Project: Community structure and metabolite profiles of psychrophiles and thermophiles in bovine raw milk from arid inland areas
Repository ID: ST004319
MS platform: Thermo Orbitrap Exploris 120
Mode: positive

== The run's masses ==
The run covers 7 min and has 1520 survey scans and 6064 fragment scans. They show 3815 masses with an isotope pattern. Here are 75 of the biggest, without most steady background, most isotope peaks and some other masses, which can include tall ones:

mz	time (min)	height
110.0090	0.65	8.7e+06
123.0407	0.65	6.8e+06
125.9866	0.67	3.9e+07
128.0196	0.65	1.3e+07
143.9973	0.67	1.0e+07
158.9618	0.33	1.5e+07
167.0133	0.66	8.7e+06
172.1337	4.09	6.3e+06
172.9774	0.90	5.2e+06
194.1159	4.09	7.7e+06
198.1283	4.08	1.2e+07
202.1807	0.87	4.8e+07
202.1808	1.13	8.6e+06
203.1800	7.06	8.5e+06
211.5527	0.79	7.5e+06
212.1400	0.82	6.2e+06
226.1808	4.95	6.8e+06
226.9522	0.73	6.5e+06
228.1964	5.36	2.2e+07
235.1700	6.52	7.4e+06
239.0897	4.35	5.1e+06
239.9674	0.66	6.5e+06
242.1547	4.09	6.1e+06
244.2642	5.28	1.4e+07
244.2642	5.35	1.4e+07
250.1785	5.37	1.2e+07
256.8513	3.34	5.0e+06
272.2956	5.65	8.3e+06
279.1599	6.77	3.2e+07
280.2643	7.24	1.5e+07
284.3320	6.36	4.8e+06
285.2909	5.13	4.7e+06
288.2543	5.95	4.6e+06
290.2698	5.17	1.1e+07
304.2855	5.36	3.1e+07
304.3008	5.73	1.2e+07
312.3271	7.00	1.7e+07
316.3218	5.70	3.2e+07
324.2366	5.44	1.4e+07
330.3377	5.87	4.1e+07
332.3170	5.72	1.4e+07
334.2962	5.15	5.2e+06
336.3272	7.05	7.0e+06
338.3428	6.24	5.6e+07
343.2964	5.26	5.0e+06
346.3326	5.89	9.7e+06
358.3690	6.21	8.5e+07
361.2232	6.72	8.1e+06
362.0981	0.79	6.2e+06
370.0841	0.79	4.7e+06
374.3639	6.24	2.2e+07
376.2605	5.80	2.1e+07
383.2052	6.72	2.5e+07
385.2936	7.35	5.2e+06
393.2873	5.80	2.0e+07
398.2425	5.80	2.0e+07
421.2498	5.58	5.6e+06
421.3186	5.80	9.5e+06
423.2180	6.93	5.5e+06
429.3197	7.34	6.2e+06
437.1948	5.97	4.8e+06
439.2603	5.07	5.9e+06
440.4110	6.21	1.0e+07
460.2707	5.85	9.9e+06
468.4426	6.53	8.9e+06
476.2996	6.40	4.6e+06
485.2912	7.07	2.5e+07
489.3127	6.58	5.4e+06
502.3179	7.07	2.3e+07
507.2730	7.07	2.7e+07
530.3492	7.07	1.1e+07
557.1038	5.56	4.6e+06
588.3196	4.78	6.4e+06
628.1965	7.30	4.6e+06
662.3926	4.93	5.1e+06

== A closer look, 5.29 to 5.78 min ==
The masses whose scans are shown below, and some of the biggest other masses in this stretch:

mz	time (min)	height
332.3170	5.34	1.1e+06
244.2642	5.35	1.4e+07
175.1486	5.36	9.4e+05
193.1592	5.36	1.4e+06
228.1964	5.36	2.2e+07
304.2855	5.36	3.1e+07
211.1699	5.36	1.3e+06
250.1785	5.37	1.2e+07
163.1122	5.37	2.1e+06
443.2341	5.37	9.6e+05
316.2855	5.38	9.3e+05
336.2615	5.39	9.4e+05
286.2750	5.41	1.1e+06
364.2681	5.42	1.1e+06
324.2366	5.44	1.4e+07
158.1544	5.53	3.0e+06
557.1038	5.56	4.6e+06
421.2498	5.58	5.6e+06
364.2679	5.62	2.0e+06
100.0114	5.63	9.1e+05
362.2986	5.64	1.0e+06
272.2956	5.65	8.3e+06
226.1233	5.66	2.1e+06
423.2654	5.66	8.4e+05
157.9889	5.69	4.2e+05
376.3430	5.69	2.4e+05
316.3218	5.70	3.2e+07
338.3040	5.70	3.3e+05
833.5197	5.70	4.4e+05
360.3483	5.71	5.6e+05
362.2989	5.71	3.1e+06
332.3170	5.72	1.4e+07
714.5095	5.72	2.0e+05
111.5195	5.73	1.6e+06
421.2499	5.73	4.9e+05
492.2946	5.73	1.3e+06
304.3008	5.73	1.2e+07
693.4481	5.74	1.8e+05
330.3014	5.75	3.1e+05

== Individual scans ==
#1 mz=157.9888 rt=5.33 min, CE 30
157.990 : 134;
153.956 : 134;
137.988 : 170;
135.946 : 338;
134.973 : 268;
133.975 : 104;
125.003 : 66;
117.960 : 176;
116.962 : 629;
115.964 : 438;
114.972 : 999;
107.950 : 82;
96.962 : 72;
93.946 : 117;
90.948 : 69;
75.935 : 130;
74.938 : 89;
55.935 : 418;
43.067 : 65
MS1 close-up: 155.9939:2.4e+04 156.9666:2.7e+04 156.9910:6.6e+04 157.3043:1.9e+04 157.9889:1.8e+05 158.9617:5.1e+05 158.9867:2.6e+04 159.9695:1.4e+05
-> Reads as inorganic or metal-containing ion.

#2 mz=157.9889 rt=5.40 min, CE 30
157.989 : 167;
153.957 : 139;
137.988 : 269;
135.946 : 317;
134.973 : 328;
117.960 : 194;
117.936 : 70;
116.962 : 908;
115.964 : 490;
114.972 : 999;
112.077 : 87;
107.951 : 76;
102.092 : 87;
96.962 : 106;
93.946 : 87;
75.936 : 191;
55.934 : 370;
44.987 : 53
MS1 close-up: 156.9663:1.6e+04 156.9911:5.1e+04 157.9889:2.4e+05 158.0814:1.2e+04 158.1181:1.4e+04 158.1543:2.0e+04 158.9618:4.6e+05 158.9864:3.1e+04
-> Reads as inorganic or metal-containing ion.

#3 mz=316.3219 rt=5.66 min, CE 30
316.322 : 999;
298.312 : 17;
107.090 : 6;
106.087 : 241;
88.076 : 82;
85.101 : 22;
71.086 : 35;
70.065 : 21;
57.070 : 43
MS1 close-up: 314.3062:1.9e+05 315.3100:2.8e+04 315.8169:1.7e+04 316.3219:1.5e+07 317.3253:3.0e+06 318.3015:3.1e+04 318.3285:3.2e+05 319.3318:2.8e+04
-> The ion is C19H42NO2+.

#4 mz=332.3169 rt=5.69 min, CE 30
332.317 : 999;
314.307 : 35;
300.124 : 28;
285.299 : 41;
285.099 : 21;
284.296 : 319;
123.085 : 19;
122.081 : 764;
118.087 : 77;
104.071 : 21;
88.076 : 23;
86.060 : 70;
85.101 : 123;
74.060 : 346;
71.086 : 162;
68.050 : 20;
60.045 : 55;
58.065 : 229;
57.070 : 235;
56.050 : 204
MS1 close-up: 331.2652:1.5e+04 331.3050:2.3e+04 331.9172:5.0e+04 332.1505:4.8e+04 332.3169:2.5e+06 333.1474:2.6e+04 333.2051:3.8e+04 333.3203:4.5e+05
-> The ion is C19H42NO3+. Class: Organonitrogen compounds.

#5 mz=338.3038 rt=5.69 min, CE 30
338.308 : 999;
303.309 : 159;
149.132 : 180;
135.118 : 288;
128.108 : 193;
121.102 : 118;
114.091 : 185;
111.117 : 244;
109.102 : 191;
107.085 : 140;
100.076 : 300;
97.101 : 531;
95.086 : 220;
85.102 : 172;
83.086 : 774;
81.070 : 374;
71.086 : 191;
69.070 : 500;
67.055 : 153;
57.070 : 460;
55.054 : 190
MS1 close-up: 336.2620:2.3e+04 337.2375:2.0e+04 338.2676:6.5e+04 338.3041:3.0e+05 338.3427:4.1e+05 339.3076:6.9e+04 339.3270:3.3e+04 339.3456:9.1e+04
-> By mass alone: 97.101 C7H13+, 83.086 C6H11+, 81.070 C6H9+, 69.070 C5H9+, 57.070 C4H9+. Formula: undetermined. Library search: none. The spectrum may be mixed.

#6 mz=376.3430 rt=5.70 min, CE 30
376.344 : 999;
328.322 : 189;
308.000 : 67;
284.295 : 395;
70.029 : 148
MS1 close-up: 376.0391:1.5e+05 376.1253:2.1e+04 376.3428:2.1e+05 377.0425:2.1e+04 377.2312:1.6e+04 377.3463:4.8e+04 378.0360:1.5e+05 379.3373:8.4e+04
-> Ion formula probably C21H46NO4+. Another ion of the same compound would help confirm this.

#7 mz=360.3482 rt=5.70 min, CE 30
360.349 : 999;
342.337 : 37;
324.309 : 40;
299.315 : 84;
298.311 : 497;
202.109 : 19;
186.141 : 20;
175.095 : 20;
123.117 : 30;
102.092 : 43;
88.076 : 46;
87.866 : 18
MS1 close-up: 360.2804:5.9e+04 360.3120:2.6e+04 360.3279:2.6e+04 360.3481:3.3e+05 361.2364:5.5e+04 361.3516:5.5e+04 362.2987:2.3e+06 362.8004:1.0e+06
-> Fragment formulas: 298.311 C19H40NO+, 102.092 C5H12NO+, 88.076 C4H10NO+. Ion C21H46NO3+, likely [M+H]+ of C21H45NO3; structure open.
Ranked candidates for C21H45NO3 [M+H]+: CCCCCCCCCCCCCCCN(CCO)CCOCCO (in silico): 0.21; other: 0.79

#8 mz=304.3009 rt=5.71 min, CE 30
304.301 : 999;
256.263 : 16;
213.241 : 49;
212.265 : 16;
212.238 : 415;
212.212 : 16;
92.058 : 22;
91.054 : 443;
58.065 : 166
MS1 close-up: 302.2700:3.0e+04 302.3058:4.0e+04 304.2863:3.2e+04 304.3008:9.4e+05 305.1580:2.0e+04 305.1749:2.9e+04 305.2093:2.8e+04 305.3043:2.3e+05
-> Fragment formulas: 212.238 C14H30N+, 91.054 C7H7+, 58.065 C3H8N+. The ion is C21H38N+. Class: Benzene and substituted derivatives.

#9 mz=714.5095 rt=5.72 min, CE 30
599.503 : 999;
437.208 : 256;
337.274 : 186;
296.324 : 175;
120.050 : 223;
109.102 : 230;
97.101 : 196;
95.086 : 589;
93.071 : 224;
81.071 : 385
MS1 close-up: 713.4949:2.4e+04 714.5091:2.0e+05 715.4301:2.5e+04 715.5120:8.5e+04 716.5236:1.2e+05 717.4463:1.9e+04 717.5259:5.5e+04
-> Ion formula probably C39H73NO8P+. Class: Glycerophospholipids. A better scan would help confirm this.

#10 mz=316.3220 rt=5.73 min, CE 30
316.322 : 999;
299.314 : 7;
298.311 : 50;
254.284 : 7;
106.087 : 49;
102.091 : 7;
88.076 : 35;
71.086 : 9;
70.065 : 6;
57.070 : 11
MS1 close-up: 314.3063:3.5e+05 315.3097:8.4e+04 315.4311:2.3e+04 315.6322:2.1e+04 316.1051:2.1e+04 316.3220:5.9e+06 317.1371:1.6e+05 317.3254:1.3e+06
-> Losses from the precursor: H2O to 298.311. [M+H]+ of C19H41NO2; a weak lead is 2-[2-hydroxyethyl(pentadecyl)amino]ethanol, CCCCCCCCCCCCCCCN(CCO)CCO or something close to it.

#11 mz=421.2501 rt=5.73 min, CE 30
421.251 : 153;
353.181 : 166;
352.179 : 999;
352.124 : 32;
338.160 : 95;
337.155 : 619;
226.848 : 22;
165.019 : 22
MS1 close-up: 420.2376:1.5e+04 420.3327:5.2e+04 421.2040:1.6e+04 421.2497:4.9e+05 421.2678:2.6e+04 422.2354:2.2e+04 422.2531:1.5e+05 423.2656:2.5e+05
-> Candidate ion formulas, none certain: C26H33N2O3+ 0.71. Top candidate: [M+H]+ of C26H32N2O3. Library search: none.

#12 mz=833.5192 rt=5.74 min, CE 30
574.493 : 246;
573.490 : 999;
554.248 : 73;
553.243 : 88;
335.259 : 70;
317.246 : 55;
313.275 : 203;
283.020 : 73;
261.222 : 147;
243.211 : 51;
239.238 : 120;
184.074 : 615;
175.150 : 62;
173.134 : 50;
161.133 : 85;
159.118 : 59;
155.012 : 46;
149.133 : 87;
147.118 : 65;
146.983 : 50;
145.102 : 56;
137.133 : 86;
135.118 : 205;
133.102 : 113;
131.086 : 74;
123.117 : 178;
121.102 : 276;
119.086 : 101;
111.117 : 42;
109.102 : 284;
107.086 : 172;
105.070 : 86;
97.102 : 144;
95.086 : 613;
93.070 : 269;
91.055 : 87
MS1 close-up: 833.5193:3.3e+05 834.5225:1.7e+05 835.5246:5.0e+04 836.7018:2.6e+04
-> By mass alone: 135.118 C10H15+, 121.102 C9H13+, 109.102 C8H13+, 95.086 C7H11+, 93.070 C7H9+. Formula: undetermined. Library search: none.

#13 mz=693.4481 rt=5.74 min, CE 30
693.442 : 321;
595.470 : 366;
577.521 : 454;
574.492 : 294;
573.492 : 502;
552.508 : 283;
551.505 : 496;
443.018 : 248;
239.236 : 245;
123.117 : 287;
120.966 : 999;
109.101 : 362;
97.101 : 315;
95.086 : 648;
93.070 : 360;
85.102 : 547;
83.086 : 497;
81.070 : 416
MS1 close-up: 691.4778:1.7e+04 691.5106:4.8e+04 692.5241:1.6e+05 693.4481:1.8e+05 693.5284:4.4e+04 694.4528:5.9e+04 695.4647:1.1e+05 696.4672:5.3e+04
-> Losses from the precursor: H3PO4 to 595.470. The ion is C37H67NaO8P+. Class: Glycerophospholipids.

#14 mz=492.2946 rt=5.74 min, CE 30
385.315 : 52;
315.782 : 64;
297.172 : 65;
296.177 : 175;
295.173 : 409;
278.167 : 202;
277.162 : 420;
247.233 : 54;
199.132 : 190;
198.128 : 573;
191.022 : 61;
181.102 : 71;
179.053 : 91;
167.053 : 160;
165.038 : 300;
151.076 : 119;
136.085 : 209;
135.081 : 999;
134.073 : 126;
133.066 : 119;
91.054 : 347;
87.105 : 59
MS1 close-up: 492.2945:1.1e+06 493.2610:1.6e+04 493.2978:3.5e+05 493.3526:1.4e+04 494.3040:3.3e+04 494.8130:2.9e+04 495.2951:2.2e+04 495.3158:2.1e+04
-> Assigned product ions: 295.173 C17H27O2S+, 277.162 C17H25OS+, 198.128 C14H16N+, 135.081 C9H11O+. Ion formula probably C31H42NO2S+.

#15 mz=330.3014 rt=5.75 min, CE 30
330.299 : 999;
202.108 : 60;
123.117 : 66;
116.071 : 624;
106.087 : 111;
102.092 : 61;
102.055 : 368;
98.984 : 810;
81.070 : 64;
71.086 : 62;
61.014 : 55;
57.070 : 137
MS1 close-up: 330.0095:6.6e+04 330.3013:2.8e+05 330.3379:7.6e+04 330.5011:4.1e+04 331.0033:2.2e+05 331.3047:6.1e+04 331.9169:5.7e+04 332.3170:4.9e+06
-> By mass alone: 123.117 C9H15+, 116.071 C5H10NO2+, 106.087 C4H12NO2+, 102.055 C4H8NO2+, 57.070 C4H9+. Formula: undetermined. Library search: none. The spectrum may be mixed.

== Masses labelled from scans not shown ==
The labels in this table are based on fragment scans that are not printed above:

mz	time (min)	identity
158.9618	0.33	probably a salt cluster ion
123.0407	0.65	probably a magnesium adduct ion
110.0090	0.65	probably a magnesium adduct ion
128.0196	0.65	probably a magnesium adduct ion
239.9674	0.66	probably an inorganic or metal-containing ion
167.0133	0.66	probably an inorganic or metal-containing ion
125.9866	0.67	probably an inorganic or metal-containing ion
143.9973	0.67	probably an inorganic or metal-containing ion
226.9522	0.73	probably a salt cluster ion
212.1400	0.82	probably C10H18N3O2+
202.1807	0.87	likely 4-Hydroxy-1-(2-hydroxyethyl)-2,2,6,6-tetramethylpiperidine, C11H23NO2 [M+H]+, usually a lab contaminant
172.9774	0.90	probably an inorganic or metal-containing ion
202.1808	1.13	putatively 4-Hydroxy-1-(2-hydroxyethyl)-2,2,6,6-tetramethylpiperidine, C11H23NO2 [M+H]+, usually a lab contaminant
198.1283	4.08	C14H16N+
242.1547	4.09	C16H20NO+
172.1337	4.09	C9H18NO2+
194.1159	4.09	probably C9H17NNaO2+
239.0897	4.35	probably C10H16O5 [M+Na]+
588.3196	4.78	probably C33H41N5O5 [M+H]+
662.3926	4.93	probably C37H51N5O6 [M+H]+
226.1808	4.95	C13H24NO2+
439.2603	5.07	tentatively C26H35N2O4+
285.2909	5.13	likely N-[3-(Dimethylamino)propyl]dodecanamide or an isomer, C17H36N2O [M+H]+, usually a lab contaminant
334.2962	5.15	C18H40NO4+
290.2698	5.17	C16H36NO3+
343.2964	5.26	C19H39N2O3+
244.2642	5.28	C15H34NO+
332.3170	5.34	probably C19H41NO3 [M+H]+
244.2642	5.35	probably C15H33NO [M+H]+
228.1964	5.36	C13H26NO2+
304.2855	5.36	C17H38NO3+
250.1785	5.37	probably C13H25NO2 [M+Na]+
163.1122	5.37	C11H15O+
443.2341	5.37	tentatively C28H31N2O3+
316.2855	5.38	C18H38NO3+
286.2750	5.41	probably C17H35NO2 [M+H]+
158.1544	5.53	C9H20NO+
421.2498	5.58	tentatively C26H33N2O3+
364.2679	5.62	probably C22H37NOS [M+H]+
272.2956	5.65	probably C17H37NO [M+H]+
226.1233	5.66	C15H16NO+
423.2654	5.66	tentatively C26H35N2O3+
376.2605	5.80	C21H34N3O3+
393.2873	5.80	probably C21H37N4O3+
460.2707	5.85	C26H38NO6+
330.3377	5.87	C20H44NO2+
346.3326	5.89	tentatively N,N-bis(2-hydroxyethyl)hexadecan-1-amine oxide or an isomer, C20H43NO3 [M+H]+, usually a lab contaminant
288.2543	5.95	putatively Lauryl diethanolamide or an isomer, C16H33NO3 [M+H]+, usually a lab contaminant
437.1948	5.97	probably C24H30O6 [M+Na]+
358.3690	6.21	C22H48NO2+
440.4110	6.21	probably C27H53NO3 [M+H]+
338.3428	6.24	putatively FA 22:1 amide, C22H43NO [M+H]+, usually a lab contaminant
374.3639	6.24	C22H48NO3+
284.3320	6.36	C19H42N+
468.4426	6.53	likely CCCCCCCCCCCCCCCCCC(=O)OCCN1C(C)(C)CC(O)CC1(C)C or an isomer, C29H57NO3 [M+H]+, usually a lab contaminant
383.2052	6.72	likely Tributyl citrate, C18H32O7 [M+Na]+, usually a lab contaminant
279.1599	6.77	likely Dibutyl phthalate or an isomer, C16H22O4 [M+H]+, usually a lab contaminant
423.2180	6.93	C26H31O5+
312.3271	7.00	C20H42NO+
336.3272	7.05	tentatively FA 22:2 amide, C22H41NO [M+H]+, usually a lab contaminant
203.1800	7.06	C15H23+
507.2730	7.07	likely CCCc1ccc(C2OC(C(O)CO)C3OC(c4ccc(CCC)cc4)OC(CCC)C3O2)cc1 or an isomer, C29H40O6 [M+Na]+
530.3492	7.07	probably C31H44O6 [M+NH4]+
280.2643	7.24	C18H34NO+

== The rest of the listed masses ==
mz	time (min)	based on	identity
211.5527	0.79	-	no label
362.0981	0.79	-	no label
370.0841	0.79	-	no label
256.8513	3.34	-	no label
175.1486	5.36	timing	probably [M+H-2H2O]+ of the molecule that gives 228.1964 (C13H22O2)
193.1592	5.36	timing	probably [M+H-H2O]+ of the molecule that gives 228.1964 (C13H22O2)
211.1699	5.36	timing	probably [M+H]+ of the molecule that gives 228.1964 (C13H22O2)
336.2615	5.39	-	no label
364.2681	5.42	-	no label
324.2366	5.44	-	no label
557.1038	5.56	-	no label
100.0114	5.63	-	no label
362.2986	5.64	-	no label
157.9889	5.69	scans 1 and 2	probably an inorganic or metal-containing ion
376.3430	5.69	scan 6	tentatively C21H46NO4+
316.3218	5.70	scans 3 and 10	tentatively 2-[2-hydroxyethyl(pentadecyl)amino]ethanol or an isomer, C19H41NO2 [M+H]+, usually a lab contaminant
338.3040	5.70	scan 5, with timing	probably [M+Na]+ of the molecule that gives 316.3218 (tentatively 2-[2-hydroxyethyl(pentadecyl)amino]ethanol or an isomer), usually a lab contaminant
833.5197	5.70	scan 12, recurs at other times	no label (perhaps background, or a peak's tail)
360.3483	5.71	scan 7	probably C21H45NO3 [M+H]+
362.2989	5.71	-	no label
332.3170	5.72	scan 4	C19H42NO3+
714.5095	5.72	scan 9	tentatively C39H73NO8P+
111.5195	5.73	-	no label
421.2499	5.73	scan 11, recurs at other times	no label (perhaps background, or a peak's tail)
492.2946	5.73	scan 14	tentatively C31H42NO2S+
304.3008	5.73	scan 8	C21H38N+
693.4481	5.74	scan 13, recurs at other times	C37H67NaO8P+ (perhaps background, or a peak's tail)
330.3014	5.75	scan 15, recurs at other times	no label (perhaps background, or a peak's tail)
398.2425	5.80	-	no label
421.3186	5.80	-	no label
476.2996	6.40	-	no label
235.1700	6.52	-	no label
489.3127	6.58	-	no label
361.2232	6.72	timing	probably [M+H]+ of the molecule that gives 383.2052 (likely Tributyl citrate), usually a lab contaminant
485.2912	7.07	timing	probably [M+H]+ of the molecule that gives 507.2730 (C29H40O6)
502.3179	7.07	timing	probably [M+NH4]+ of the molecule that gives 507.2730 (C29H40O6)
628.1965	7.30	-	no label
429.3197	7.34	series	likely an ethoxylated polymer, one of a series 44.026 Da apart in neutral mass
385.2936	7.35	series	likely an ethoxylated polymer, one of a series 44.026 Da apart in neutral mass

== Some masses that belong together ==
- At 5.36 min, 4 masses probably come from one molecule, C13H22O2: 228.1964 [M+NH4]+, 211.1699 [M+H]+, 193.1592 [M+H-H2O]+ and 175.1486 [M+H-2H2O]+.
- At 5.70 min, 2 masses probably come from one molecule, tentatively 2-[2-hydroxyethyl(pentadecyl)amino]ethanol or an isomer (C19H41NO2), usually a lab contaminant: 316.3218 [M+H]+ and 338.3040 [M+Na]+.
- At 6.72 min, 2 masses probably come from one molecule, likely Tributyl citrate (C18H32O7), usually a lab contaminant: 383.2052 [M+Na]+ and 361.2232 [M+H]+.
- At 7.07 min, 3 masses probably come from one molecule, likely CCCc1ccc(C2OC(C(O)CO)C3OC(c4ccc(CCC)cc4)OC(CCC)C3O2)cc1 or an isomer (C29H40O6): 507.2730 [M+Na]+, 485.2912 [M+H]+ and 502.3179 [M+NH4]+.